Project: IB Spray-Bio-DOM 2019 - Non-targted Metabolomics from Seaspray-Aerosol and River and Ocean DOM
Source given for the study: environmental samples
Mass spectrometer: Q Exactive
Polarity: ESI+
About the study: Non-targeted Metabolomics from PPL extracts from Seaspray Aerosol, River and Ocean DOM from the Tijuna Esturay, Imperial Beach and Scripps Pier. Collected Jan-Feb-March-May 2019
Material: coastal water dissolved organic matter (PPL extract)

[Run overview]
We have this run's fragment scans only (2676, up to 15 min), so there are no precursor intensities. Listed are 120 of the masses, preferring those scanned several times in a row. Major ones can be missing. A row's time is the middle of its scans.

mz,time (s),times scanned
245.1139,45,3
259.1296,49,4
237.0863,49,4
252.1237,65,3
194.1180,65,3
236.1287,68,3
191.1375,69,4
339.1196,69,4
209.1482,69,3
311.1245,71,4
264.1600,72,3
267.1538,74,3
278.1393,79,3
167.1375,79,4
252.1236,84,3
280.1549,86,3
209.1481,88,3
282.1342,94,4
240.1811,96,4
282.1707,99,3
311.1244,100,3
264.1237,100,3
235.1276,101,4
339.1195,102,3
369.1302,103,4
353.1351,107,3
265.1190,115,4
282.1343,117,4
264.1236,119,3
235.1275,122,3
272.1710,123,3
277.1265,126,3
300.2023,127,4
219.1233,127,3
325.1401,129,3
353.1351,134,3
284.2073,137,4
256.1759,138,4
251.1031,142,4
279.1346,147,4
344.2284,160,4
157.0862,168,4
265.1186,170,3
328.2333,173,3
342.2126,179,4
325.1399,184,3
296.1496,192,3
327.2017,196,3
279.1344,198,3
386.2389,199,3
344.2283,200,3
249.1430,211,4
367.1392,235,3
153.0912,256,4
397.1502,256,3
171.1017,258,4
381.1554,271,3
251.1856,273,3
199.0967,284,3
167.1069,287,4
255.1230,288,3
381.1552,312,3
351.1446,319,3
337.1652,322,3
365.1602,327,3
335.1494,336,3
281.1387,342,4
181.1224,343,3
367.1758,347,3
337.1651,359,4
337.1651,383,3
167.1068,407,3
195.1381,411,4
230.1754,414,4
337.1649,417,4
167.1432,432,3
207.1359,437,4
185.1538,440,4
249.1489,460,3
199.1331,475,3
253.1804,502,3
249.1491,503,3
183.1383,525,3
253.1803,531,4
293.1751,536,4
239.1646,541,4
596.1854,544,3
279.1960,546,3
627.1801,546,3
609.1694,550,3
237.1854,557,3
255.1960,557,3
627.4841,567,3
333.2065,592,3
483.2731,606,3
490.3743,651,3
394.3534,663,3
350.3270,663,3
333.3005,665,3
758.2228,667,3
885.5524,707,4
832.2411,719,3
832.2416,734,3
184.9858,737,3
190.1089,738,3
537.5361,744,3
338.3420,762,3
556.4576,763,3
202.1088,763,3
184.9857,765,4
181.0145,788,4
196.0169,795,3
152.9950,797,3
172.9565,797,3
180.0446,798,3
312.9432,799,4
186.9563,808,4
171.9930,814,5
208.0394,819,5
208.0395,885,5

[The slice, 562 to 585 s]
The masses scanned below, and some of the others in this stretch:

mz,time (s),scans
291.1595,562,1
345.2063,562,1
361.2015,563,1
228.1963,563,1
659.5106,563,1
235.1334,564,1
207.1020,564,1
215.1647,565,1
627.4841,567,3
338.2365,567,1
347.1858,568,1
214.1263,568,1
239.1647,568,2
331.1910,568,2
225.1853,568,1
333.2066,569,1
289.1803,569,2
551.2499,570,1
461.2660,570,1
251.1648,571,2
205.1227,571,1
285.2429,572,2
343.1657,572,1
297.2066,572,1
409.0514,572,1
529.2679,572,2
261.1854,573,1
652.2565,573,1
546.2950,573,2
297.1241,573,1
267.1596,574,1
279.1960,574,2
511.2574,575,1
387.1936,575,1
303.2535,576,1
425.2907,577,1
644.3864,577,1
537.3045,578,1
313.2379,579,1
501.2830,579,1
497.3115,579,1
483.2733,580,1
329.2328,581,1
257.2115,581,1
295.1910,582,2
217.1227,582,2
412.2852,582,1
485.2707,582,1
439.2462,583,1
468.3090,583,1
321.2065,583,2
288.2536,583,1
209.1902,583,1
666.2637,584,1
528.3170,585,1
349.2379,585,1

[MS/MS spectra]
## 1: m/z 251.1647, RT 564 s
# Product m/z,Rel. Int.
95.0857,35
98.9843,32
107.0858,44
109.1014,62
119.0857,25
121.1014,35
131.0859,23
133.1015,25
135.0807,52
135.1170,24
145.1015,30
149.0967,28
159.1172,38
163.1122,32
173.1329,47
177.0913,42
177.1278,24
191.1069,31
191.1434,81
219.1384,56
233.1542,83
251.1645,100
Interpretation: Level 3: related to the [M+H]+ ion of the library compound, CC(C(=O)O)=C1CCC2(C)CCC(=O)C(C)C2C1=O, with +H2 -O (-13.9793 Da). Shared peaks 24, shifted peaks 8. Formula C15H22O3, [M+H]+. The formula is firmer than the structure.
Peaks:
  251.1645 = C15H23O3+ (precursor)
  233.1542 = C15H21O2+ (H2O lost)
  219.1384 = C14H19O2+ (CH4O lost)
  191.1434 = C13H19O+ (C2H4O2 lost)
  191.1069 = C12H15O2+ (C3H8O lost)
  177.1278 = C12H17O+ (C3H6O2 lost)
  177.0913 = C11H13O2+ (C4H10O lost)
  173.1329 = C13H17+ (C2H6O3 lost)
  163.1122 = C11H15O+ (C4H8O2 lost)
  159.1172 = C12H15+ (C3H8O3 lost)
  149.0967 = C10H13O+
  145.1015 = C11H13+
  135.1170 = C10H15+
  135.0807 = C9H11O+
  133.1015 = C10H13+
  131.0859 = C10H11+
  119.0857 = C9H11+
  109.1014 = C8H13+
  107.0858 = C8H11+
  95.0857 = C7H11+

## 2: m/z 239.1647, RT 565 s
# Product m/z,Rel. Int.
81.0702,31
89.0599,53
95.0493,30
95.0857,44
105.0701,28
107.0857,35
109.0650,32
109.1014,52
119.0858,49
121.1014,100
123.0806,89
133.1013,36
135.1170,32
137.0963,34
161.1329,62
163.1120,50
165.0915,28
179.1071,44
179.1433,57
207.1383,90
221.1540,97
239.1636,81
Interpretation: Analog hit: 5-hydroxyculmorin | CC1(C)C(O)CCC2(C)C3C(O)CC2(C)C(O)C31 | [M+H-H2O]+ | delta +1.9793 | +O -CH2. 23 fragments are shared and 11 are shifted. Ion formula C14H23O3+. The formula is firmer than the structure.
Peaks:
  239.1636 = C14H23O3+ (precursor)
  221.1540 = C14H21O2+ (H2O lost)
  179.1433 = C12H19O+ (C2H4O2 lost)
  179.1071 = C11H15O2+ (C3H8O lost)
  165.0915 = C10H13O2+ (C4H10O lost)
  163.1120 = C11H15O+ (C3H8O2 lost)
  161.1329 = C12H17+ (C2H6O3 lost)
  137.0963 = C9H13O+
  135.1170 = C10H15+
  133.1013 = C10H13+
  119.0858 = C9H11+
  109.1014 = C8H13+
  109.0650 = C7H9O+
  107.0857 = C8H11+
  105.0701 = C8H9+
  95.0857 = C7H11+
  95.0493 = C6H7O+
  81.0702 = C6H9+

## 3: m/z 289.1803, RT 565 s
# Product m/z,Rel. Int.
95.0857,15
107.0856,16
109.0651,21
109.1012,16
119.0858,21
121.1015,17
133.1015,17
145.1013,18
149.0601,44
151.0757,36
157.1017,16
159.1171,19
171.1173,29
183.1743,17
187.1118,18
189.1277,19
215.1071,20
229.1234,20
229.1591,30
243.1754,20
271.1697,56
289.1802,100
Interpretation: Ion formula C18H25O3+; adduct and structure open.
Peaks:
  289.1802 = C18H25O3+ (precursor)
  271.1697 = C18H23O2+ (H2O lost)
  243.1754 = C17H23O+ (CH2O2 lost)
  229.1591 = C16H21O+ (C2H4O2 lost)
  229.1234 = C15H17O2+ (C3H8O lost)
  215.1071 = C14H15O2+ (C4H10O lost)
  189.1277 = C13H17O+
  187.1118 = C13H15O+
  171.1173 = C13H15+
  159.1171 = C12H15+
  157.1017 = C12H13+
  151.0757 = C9H11O2+
  149.0601 = C9H9O2+
  145.1013 = C11H13+
  133.1015 = C10H13+
  119.0858 = C9H11+
  109.1012 = C8H13+
  109.0651 = C7H9O+
  107.0856 = C8H11+
  95.0857 = C7H11+

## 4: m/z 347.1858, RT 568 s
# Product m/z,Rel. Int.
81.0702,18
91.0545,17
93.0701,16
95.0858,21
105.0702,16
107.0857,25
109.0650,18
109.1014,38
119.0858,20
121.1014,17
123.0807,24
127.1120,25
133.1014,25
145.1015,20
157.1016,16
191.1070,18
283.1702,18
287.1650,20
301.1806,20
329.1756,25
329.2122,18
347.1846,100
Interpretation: Ion formula C20H27O5+; adduct and structure open.
Peaks:
  347.1846 = C20H27O5+ (precursor)
  329.1756 = C20H25O4+ (H2O lost)
  301.1806 = C19H25O3+ (CH2O2 lost)
  287.1650 = C18H23O3+ (C2H4O2 lost)
  283.1702 = C19H23O2+ (CH2O2 + H2O lost)
  191.1070 = C12H15O2+
  157.1016 = C12H13+
  145.1015 = C11H13+
  133.1014 = C10H13+
  127.1120 = C8H15O+
  119.0858 = C9H11+
  109.1014 = C8H13+
  109.0650 = C7H9O+
  107.0857 = C8H11+
  105.0702 = C8H9+
  95.0858 = C7H11+
  93.0701 = C7H9+
  91.0545 = C7H7+
  81.0702 = C6H9+

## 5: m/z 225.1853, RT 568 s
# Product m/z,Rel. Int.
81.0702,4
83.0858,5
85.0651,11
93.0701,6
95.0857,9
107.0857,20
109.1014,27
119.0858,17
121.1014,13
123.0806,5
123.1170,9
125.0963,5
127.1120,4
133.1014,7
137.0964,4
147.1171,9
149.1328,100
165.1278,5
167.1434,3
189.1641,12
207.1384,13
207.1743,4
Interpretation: Likely formula C14H24O2 ([M+H]+, ion C14H25O2+).
Peaks:
  207.1743 = C14H23O+ (H2O lost)
  189.1641 = C14H21+ (2 H2O lost)
  165.1278 = C11H17O+ (C3H8O lost)
  149.1328 = C11H17+ (C3H8O2 lost)
  147.1171 = C11H15+
  127.1120 = C8H15O+ (C6H10O lost)
  125.0963 = C8H13O+
  123.1170 = C9H15+
  119.0858 = C9H11+
  109.1014 = C8H13+
  107.0857 = C8H11+
  95.0857 = C7H11+
  93.0701 = C7H9+
  85.0651 = C5H9O+
  83.0858 = C6H11+
  81.0702 = C6H9+

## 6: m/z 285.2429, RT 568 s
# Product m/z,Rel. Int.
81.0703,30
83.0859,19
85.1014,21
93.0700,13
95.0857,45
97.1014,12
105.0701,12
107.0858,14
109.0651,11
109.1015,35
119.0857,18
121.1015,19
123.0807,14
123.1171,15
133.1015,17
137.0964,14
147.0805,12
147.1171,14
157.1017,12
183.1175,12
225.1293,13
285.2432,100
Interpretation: Ion formula C17H33O3+; adduct and structure open.
Peaks:
  285.2432 = C17H33O3+ (precursor)
  147.1171 = C11H15+
  137.0964 = C9H13O+
  133.1015 = C10H13+
  123.1171 = C9H15+
  119.0857 = C9H11+
  109.1015 = C8H13+
  109.0651 = C7H9O+
  107.0858 = C8H11+
  105.0701 = C8H9+
  97.1014 = C7H13+
  95.0857 = C7H11+
  93.0700 = C7H9+
  85.1014 = C6H13+
  83.0859 = C6H11+
  81.0703 = C6H9+

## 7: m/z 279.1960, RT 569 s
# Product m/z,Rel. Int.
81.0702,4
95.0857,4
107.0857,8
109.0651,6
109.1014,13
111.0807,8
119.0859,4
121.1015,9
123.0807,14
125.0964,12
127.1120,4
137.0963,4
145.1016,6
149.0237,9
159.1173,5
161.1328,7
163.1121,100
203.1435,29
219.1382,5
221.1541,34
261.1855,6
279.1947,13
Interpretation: Ion formula C17H27O3+; adduct and structure open.
Peaks:
  279.1947 = C17H27O3+ (precursor)
  261.1855 = C17H25O2+ (H2O lost)
  221.1541 = C14H21O2+ (C3H6O lost)
  219.1382 = C14H19O2+ (C3H8O lost)
  203.1435 = C14H19O+ (C3H8O2 lost)
  163.1121 = C11H15O+
  161.1328 = C12H17+
  159.1173 = C12H15+
  145.1016 = C11H13+
  137.0963 = C9H13O+
  127.1120 = C8H15O+
  125.0964 = C8H13O+
  119.0859 = C9H11+
  111.0807 = C7H11O+
  109.1014 = C8H13+
  109.0651 = C7H9O+
  107.0857 = C8H11+
  95.0857 = C7H11+

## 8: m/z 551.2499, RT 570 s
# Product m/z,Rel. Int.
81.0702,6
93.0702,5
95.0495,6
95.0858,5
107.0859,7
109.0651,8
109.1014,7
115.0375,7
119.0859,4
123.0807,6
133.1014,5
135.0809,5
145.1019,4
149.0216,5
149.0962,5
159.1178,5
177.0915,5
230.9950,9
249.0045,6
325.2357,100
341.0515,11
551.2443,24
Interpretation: A weak lead: SQMG 14:0, C23H44O11S, [M+Na]+.
Peaks:
  551.2443 = C23H44NaO11S+ (precursor)
  341.0515 = C9H18NaO10S+
  325.2357 = C17H34NaO4+
  249.0045 = C6H10NaO7S+
  177.0915 = C11H13O2+
  159.1178 = C12H15+
  149.0962 = C10H13O+
  145.1019 = C11H13+
  135.0809 = C9H11O+
  133.1014 = C10H13+
  119.0859 = C9H11+
  115.0375 = C3H8NaO3+
  109.1014 = C8H13+
  109.0651 = C7H9O+
  107.0859 = C8H11+
  95.0858 = C7H11+
  95.0495 = C6H7O+
  93.0702 = C7H9+
  81.0702 = C6H9+

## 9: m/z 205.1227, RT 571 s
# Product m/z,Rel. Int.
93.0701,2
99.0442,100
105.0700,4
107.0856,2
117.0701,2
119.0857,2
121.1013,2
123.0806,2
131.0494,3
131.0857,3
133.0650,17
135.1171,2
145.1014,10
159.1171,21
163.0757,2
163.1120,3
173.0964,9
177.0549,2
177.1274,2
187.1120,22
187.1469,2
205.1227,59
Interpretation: Ion formula C13H17O2+; adduct and structure open.
Peaks:
  205.1227 = C13H17O2+ (precursor)
  187.1120 = C13H15O+ (H2O lost)
  173.0964 = C12H13O+ (CH4O lost)
  159.1171 = C12H15+ (CH2O2 lost)
  145.1014 = C11H13+ (C2H4O2 lost)
  133.0650 = C9H9O+ (C4H8O lost)
  99.0442 = C5H7O2+

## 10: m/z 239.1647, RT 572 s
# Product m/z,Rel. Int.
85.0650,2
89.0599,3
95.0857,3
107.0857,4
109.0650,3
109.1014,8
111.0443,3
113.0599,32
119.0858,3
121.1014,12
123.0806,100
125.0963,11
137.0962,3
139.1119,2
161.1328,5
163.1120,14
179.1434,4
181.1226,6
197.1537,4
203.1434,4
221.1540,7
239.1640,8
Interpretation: Ion formula C14H23O3+; adduct and structure open.
Peaks:
  239.1640 = C14H23O3+ (precursor)
  221.1540 = C14H21O2+ (H2O lost)
  203.1434 = C14H19O+ (2 H2O lost)
  181.1226 = C11H17O2+ (C3H6O lost)
  179.1434 = C12H19O+ (C2H4O2 lost)
  163.1120 = C11H15O+ (C3H8O2 lost)
  161.1328 = C12H17+ (C2H6O3 lost)
  125.0963 = C8H13O+
  113.0599 = C6H9O2+
  109.1014 = C8H13+
  107.0857 = C8H11+

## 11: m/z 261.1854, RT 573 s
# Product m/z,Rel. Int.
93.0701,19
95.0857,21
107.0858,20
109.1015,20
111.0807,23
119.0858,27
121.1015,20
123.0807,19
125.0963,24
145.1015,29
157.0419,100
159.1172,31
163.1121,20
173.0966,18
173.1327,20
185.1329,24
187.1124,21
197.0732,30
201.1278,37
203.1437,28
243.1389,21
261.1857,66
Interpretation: Ion formula C17H25O2+; adduct and structure open.
Peaks:
  261.1857 = C17H25O2+ (precursor)
  203.1437 = C14H19O+ (C3H6O lost)
  201.1278 = C14H17O+ (C3H8O lost)
  187.1124 = C13H15O+ (C4H10O lost)
  185.1329 = C14H17+ (C3H8O2 lost)
  173.1327 = C13H17+ (C4H8O2 lost)
  173.0966 = C12H13O+ (C5H12O lost)
  163.1121 = C11H15O+ (C6H10O lost)
  159.1172 = C12H15+
  145.1015 = C11H13+
  125.0963 = C8H13O+
  119.0858 = C9H11+
  111.0807 = C7H11O+
  109.1015 = C8H13+
  107.0858 = C8H11+
  95.0857 = C7H11+
  93.0701 = C7H9+

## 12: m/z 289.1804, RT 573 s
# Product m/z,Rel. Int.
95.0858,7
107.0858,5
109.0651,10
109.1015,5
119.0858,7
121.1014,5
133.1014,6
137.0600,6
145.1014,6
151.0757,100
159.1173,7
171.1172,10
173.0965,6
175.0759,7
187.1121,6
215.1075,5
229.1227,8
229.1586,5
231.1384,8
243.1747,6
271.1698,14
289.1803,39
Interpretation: Ion formula C18H25O3+; adduct and structure open.
Peaks:
  289.1803 = C18H25O3+ (precursor)
  271.1698 = C18H23O2+ (H2O lost)
  243.1747 = C17H23O+ (CH2O2 lost)
  231.1384 = C15H19O2+ (C3H6O lost)
  229.1586 = C16H21O+ (C2H4O2 lost)
  229.1227 = C15H17O2+ (C3H8O lost)
  215.1075 = C14H15O2+ (C4H10O lost)
  187.1121 = C13H15O+
  175.0759 = C11H11O2+
  173.0965 = C12H13O+
  171.1172 = C13H15+
  159.1173 = C12H15+
  151.0757 = C9H11O2+
  145.1014 = C11H13+
  137.0600 = C8H9O2+
  133.1014 = C10H13+
  119.0858 = C9H11+
  109.1015 = C8H13+
  109.0651 = C7H9O+
  107.0858 = C8H11+
  95.0858 = C7H11+

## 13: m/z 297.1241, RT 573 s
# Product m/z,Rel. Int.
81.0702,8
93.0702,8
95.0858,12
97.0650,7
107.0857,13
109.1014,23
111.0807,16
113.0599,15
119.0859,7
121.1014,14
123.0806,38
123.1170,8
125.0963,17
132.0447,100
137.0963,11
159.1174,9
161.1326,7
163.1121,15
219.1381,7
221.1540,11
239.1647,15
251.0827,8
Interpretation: Likely formula C17H16N2O3 ([M+H]+, ion C17H17N2O3+). A better scan would help confirm this.
Peaks:
  251.0827 = C15H11N2O2+ (C2H6O lost)
  137.0963 = C9H13O+
  132.0447 = C8H6NO+
  119.0859 = C9H11+
  113.0599 = C6H9O2+
  111.0807 = C7H11O+
  107.0857 = C8H11+
  97.0650 = C6H9O+
  95.0858 = C7H11+
  93.0702 = C7H9+
  81.0702 = C6H9+

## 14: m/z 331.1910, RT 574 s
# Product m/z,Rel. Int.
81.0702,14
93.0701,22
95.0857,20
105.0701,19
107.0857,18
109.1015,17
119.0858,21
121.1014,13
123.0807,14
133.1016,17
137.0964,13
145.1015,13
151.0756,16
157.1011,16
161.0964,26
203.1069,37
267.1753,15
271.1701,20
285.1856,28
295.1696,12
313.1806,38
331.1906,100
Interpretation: Ion formula C20H27O4+; adduct and structure open.
Peaks:
  331.1906 = C20H27O4+ (precursor)
  313.1806 = C20H25O3+ (H2O lost)
  295.1696 = C20H23O2+ (2 H2O lost)
  285.1856 = C19H25O2+ (CH2O2 lost)
  271.1701 = C18H23O2+ (C2H4O2 lost)
  267.1753 = C19H23O+ (CH2O2 + H2O lost)
  203.1069 = C13H15O2+
  161.0964 = C11H13O+
  157.1011 = C12H13+
  151.0756 = C9H11O2+
  145.1015 = C11H13+
  137.0964 = C9H13O+
  133.1016 = C10H13+
  119.0858 = C9H11+
  109.1015 = C8H13+
  107.0857 = C8H11+
  105.0701 = C8H9+
  95.0857 = C7H11+
  93.0701 = C7H9+
  81.0702 = C6H9+

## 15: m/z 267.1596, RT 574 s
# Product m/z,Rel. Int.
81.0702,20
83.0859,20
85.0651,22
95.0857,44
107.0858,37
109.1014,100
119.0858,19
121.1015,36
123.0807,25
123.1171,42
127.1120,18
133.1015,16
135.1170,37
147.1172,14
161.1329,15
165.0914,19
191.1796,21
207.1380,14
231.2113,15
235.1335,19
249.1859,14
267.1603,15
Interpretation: Ion formula C15H23O4+; adduct and structure open.
Peaks:
  267.1603 = C15H23O4+ (precursor)
  235.1335 = C14H19O3+ (CH4O lost)
  207.1380 = C13H19O2+ (C2H4O2 lost)
  165.0914 = C10H13O2+
  161.1329 = C12H17+
  147.1172 = C11H15+
  135.1170 = C10H15+
  133.1015 = C10H13+
  127.1120 = C8H15O+
  123.1171 = C9H15+
  119.0858 = C9H11+
  109.1014 = C8H13+
  107.0858 = C8H11+
  95.0857 = C7H11+
  85.0651 = C5H9O+
  83.0859 = C6H11+
  81.0702 = C6H9+

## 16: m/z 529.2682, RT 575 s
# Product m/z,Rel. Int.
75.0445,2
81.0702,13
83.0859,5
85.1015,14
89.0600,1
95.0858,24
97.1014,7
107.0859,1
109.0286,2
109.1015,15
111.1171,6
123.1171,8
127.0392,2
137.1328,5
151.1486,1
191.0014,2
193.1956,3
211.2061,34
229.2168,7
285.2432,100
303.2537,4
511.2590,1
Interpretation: Appears at about the same time as scan 8, and the two masses fit one molecule, C23H44O11S, as [M+Na]+ there and [M+H]+ here. Probably SQMG 14:0, C23H44O11S, as [M+H]+.
Peaks:
  285.2432 = C17H33O3+
  229.2168 = C14H29O2+
  211.2061 = C14H27O+
  137.1328 = C10H17+
  123.1171 = C9H15+
  111.1171 = C8H15+
  109.1015 = C8H13+
  97.1014 = C7H13+
  95.0858 = C7H11+
  85.1015 = C6H13+
  83.0859 = C6H11+
  81.0702 = C6H9+

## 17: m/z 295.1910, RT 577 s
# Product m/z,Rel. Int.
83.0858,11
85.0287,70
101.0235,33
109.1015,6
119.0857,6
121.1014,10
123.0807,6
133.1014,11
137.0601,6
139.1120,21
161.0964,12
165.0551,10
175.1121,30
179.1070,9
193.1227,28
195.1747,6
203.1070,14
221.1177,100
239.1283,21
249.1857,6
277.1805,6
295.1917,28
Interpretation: Likely formula C17H26O4 ([M+H]+, ion C17H27O4+).
Peaks:
  295.1917 = C17H27O4+ (precursor)
  277.1805 = C17H25O3+ (H2O lost)
  249.1857 = C16H25O2+ (CH2O2 lost)
  239.1283 = C13H19O4+ (C4H8 lost)
  221.1177 = C13H17O3+ (C4H10O lost)
  195.1747 = C13H23O+
  193.1227 = C12H17O2+
  179.1070 = C11H15O2+
  175.1121 = C12H15O+
  165.0551 = C9H9O3+
  161.0964 = C11H13O+
  139.1120 = C9H15O+
  137.0601 = C8H9O2+
  133.1014 = C10H13+
  119.0857 = C9H11+
  109.1015 = C8H13+
  101.0235 = C4H5O3+
  85.0287 = C4H5O2+
  83.0858 = C6H11+

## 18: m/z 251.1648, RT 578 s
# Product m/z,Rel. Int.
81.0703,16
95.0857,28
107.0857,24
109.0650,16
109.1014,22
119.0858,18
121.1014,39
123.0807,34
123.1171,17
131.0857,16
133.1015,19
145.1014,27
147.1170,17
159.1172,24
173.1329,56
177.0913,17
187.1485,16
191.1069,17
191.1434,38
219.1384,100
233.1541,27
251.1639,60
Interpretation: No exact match. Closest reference: Methyl jasmonate, CCC=CCC1C(=O)CCC1CC(=O)OC ([M+H]+ 225.1485), shifted by +26.0157 (+C2H2). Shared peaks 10, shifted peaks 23. So [M+H]+ of C15H22O3. Probably C2H2 more (two carbons and a double bond); the site is not known. The scaffold is a hypothesis.
Peaks:
  251.1639 = C15H23O3+ (precursor)
  233.1541 = C15H21O2+ (H2O lost)
  219.1384 = C14H19O2+ (CH4O lost)
  191.1434 = C13H19O+ (C2H4O2 lost)
  191.1069 = C12H15O2+ (C3H8O lost)
  187.1485 = C14H19+ (CH2O2 + H2O lost)
  177.0913 = C11H13O2+ (C4H10O lost)
  173.1329 = C13H17+ (C2H6O3 lost)
  159.1172 = C12H15+ (C3H8O3 lost)
  147.1170 = C11H15+
  145.1014 = C11H13+
  133.1015 = C10H13+
  131.0857 = C10H11+
  123.1171 = C9H15+
  119.0858 = C9H11+
  109.1014 = C8H13+
  109.0650 = C7H9O+
  107.0857 = C8H11+
  95.0857 = C7H11+
  81.0703 = C6H9+

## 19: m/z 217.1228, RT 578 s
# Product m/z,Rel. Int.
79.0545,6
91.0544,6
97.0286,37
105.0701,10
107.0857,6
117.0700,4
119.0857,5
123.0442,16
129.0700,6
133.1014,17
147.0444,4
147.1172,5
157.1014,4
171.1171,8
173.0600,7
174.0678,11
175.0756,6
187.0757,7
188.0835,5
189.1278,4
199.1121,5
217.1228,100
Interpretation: Ion formula C14H17O2+; adduct and structure open.
Peaks:
  217.1228 = C14H17O2+ (precursor)
  199.1121 = C14H15O+ (H2O lost)
  189.1278 = C13H17O+ (CO lost)
  188.0835 = C12H12O2+•
  187.0757 = C12H11O2+ (C2H6 lost)
  175.0756 = C11H11O2+ (C3H6 lost)
  174.0678 = C11H10O2+•
  173.0600 = C11H9O2+ (C3H8 lost)
  171.1171 = C13H15+ (CH2O2 lost)
  157.1014 = C12H13+ (C2H4O2 lost)
  147.1172 = C11H15+ (C3H2O2 lost)
  147.0444 = C9H7O2+ (C5H10 lost)
  133.1014 = C10H13+ (C4H4O2 lost)
  129.0700 = C10H9+ (C4H8O2 lost)
  123.0442 = C7H7O2+ (C7H10 lost)
  119.0857 = C9H11+ (C5H6O2 lost)
  117.0700 = C9H9+
  107.0857 = C8H11+
  105.0701 = C8H9+
  97.0286 = C5H5O2+
  91.0544 = C7H7+
  79.0545 = C6H7+

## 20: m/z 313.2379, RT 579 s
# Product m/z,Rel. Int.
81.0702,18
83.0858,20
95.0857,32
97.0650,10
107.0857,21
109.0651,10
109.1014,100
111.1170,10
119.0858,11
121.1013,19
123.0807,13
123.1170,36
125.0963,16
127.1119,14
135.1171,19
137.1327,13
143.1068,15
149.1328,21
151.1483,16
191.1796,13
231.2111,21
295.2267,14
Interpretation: Level 3: related to the [M+H]+ ion of Nephrosteranic acid, CCCCCCCCCCCC1OC(=O)C(C)C1C(=O)O, with +CH2 (+14.0157 Da). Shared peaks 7, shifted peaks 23. Ion C18H33O4+, neutral C18H32O4. The link is tentative.
Peaks:
  295.2267 = C18H31O3+ (H2O lost)
  231.2111 = C17H27+
  191.1796 = C14H23+
  151.1483 = C11H19+
  149.1328 = C11H17+
  137.1327 = C10H17+
  135.1171 = C10H15+
  125.0963 = C8H13O+
  123.1170 = C9H15+
  119.0858 = C9H11+
  111.1170 = C8H15+
  109.1014 = C8H13+
  109.0651 = C7H9O+
  107.0857 = C8H11+
  97.0650 = C6H9O+
  95.0857 = C7H11+
  83.0858 = C6H11+
  81.0702 = C6H9+

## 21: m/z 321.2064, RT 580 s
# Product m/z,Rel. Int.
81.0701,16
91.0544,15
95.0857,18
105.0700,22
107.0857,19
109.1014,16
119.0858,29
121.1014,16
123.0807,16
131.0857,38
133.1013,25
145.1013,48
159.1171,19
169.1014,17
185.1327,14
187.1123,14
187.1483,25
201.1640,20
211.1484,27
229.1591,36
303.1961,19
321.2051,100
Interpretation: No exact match. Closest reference: Verrucarol, CC1=CC2OC3CC(O)C(C)(C2(CO)CC1)C31CO1 ([M+H]+ 267.1591), shifted by +54.0470 (+C4H6). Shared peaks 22, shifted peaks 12. Likely C19H28O4, observed as [M+H]+. Treat the relationship as a lead only.
Peaks:
  321.2051 = C19H29O4+ (precursor)
  303.1961 = C19H27O3+ (H2O lost)
  229.1591 = C16H21O+ (C3H8O3 lost)
  211.1484 = C16H19+
  201.1640 = C15H21+
  187.1483 = C14H19+
  187.1123 = C13H15O+
  185.1327 = C14H17+
  169.1014 = C13H13+
  159.1171 = C12H15+
  145.1013 = C11H13+
  133.1013 = C10H13+
  131.0857 = C10H11+
  119.0858 = C9H11+
  109.1014 = C8H13+
  107.0857 = C8H11+
  105.0700 = C8H9+
  95.0857 = C7H11+
  91.0544 = C7H7+
  81.0701 = C6H9+

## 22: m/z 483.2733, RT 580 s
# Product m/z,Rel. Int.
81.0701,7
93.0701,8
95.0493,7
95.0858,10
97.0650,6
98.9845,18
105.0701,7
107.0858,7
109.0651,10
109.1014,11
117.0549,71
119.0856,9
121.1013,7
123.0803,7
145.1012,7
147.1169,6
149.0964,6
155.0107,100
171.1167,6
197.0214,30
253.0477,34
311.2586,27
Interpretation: Lipid LPG 16:1 (C22H43O9P, [M+H]+); chains and positions are not fixed.
Peaks:
  311.2586 = C19H35O3+
  253.0477 = C8H14O7P+
  197.0214 = C5H10O6P+
  171.1167 = C13H15+
  155.0107 = C3H8O5P+
  149.0964 = C10H13O+
  147.1169 = C11H15+
  145.1012 = C11H13+
  119.0856 = C9H11+
  117.0549 = C5H9O3+
  109.1014 = C8H13+
  109.0651 = C7H9O+
  107.0858 = C8H11+
  105.0701 = C8H9+
  98.9845 = H4O4P+
  97.0650 = C6H9O+
  95.0858 = C7H11+
  95.0493 = C6H7O+
  93.0701 = C7H9+
  81.0701 = C6H9+

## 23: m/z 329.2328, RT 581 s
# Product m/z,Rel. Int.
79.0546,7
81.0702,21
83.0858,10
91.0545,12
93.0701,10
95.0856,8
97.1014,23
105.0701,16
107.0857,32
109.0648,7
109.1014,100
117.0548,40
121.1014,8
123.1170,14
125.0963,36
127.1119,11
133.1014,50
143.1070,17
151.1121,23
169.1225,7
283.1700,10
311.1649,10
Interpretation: Ion formula C18H33O5+; adduct and structure open.
Peaks:
  169.1225 = C10H17O2+
  151.1121 = C10H15O+
  143.1070 = C8H15O2+
  133.1014 = C10H13+
  127.1119 = C8H15O+
  125.0963 = C8H13O+
  123.1170 = C9H15+
  117.0548 = C5H9O3+
  109.1014 = C8H13+
  109.0648 = C7H9O+
  107.0857 = C8H11+
  105.0701 = C8H9+
  97.1014 = C7H13+
  95.0856 = C7H11+
  93.0701 = C7H9+
  91.0545 = C7H7+
  83.0858 = C6H11+
  81.0702 = C6H9+
  79.0546 = C6H7+

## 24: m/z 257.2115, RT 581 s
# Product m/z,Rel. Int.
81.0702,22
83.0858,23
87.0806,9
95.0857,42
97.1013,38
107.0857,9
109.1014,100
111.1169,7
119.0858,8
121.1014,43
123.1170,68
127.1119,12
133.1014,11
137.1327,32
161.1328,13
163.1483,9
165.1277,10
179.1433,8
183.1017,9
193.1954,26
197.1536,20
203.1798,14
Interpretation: Likely formula C15H28O3 ([M+H]+, ion C15H29O3+).
Peaks:
  203.1798 = C15H23+ (3 H2O lost)
  197.1536 = C12H21O2+ (C3H8O lost)
  193.1954 = C14H25+ (CH2O2 + H2O lost)
  179.1433 = C12H19O+
  163.1483 = C12H19+
  161.1328 = C12H17+
  137.1327 = C10H17+
  133.1014 = C10H13+
  127.1119 = C8H15O+
  123.1170 = C9H15+
  119.0858 = C9H11+
  111.1169 = C8H15+
  109.1014 = C8H13+
  107.0857 = C8H11+
  97.1013 = C7H13+
  95.0857 = C7H11+
  87.0806 = C5H11O+
  83.0858 = C6H11+
  81.0702 = C6H9+

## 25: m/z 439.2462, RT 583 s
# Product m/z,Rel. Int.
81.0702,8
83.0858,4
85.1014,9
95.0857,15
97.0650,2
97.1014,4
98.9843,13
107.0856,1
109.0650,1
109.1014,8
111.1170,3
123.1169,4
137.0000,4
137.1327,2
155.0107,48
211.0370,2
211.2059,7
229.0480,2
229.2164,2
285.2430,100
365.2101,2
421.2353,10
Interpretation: Ion formula C20H40O8P+; adduct and structure open. Likely class: Glycerophospholipids.
Peaks:
  421.2353 = C20H38O7P+ (H2O lost)
  285.2430 = C17H33O3+
  211.2059 = C14H27O+
  155.0107 = C3H8O5P+
  123.1169 = C9H15+
  109.1014 = C8H13+
  98.9843 = H4O4P+
  97.1014 = C7H13+
  95.0857 = C7H11+
  85.1014 = C6H13+
  81.0702 = C6H9+

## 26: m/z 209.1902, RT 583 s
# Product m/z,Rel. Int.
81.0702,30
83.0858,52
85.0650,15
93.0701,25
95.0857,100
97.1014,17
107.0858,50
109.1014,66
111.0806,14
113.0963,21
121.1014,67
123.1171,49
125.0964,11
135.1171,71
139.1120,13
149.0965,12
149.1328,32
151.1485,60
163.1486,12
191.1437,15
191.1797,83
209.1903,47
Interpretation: FA 14:1, C14H26O2, [M+H-H2O]+ (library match). Belongs to fatty acid.
Peaks:
  209.1903 = C14H25O+ (precursor)
  191.1797 = C14H23+ (H2O lost)
  163.1486 = C12H19+ (C2H6O lost)
  151.1485 = C11H19+ (C3H6O lost)
  149.1328 = C11H17+ (C3H8O lost)
  139.1120 = C9H15O+ (C5H10 lost)
  135.1171 = C10H15+ (C4H10O lost)
  125.0964 = C8H13O+ (C6H12 lost)
  123.1171 = C9H15+ (C5H10O lost)
  113.0963 = C7H13O+ (C7H12 lost)
  111.0806 = C7H11O+ (C7H14 lost)
  109.1014 = C8H13+
  107.0858 = C8H11+
  97.1014 = C7H13+
  95.0857 = C7H11+
  93.0701 = C7H9+
  85.0650 = C5H9O+
  83.0858 = C6H11+
  81.0702 = C6H9+

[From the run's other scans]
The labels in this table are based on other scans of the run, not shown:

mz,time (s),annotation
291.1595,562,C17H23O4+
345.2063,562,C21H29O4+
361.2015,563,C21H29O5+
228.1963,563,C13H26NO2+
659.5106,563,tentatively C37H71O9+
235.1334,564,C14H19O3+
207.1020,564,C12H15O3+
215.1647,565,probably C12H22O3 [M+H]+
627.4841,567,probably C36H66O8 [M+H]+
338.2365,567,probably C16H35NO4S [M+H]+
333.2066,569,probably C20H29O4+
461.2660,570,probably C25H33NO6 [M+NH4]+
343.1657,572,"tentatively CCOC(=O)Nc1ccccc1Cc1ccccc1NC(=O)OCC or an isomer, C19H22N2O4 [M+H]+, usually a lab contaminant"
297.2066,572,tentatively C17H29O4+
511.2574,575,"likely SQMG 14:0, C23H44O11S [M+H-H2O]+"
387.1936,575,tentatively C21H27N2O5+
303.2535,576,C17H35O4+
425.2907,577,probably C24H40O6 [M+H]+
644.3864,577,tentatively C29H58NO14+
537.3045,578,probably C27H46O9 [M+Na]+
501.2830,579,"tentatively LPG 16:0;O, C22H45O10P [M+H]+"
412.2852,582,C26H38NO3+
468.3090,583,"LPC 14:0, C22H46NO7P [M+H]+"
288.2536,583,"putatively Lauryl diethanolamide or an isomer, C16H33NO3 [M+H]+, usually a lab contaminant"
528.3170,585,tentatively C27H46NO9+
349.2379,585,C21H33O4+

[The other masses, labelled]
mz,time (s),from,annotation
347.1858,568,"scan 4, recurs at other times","C20H27O5+ (perhaps background, or a peak's tail)"
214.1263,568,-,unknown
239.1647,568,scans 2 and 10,C14H23O3+
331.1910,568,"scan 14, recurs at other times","C20H27O4+ (perhaps background, or a peak's tail)"
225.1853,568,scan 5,probably C14H24O2 [M+H]+
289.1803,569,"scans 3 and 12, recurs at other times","C18H25O3+ (perhaps background, or a peak's tail)"
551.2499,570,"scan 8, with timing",probably [M+Na]+ of the molecule that gives 529.2679 (likely SQMG 14:0)
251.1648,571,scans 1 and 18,probably C15H22O3 [M+H]+
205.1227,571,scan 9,C13H17O2+
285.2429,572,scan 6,C17H33O3+
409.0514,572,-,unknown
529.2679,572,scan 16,"likely SQMG 14:0, C23H44O11S [M+H]+"
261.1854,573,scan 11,C17H25O2+
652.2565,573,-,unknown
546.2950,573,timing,probably [M+NH4]+ of the molecule that gives 529.2679 (likely SQMG 14:0)
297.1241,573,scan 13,probably C17H16N2O3 [M+H]+
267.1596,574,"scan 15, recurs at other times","C15H23O4+ (perhaps background, or a peak's tail)"
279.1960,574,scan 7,C17H27O3+
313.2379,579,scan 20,probably C18H32O4 [M+H]+
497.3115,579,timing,probably [M+H-H2O]+ of the molecule that gives 537.3045 (C27H46O9)
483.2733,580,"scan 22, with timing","LPG 16:1, C22H43O9P [M+H]+, though it may just be [M+H-H2O]+ of the molecule that gives 501.2830 (tentatively LPG 16:0;O)"
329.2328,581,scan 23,C18H33O5+
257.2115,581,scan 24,probably C15H28O3 [M+H]+
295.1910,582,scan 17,probably C17H26O4 [M+H]+
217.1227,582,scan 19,C14H17O2+
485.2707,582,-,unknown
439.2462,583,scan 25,C20H40O8P+
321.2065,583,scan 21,probably C19H28O4 [M+H]+
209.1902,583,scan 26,"putatively FA 14:1, C14H26O2 [M+H-H2O]+"
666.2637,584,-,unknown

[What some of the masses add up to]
- At 572 s, 3 masses probably come from one molecule, likely SQMG 14:0 (C23H44O11S): 529.2679 [M+H]+, 551.2499 [M+Na]+ and 546.2950 [M+NH4]+.
- At 578 s, 2 masses probably come from one molecule, C27H46O9: 537.3045 [M+Na]+ and 497.3115 [M+H-H2O]+.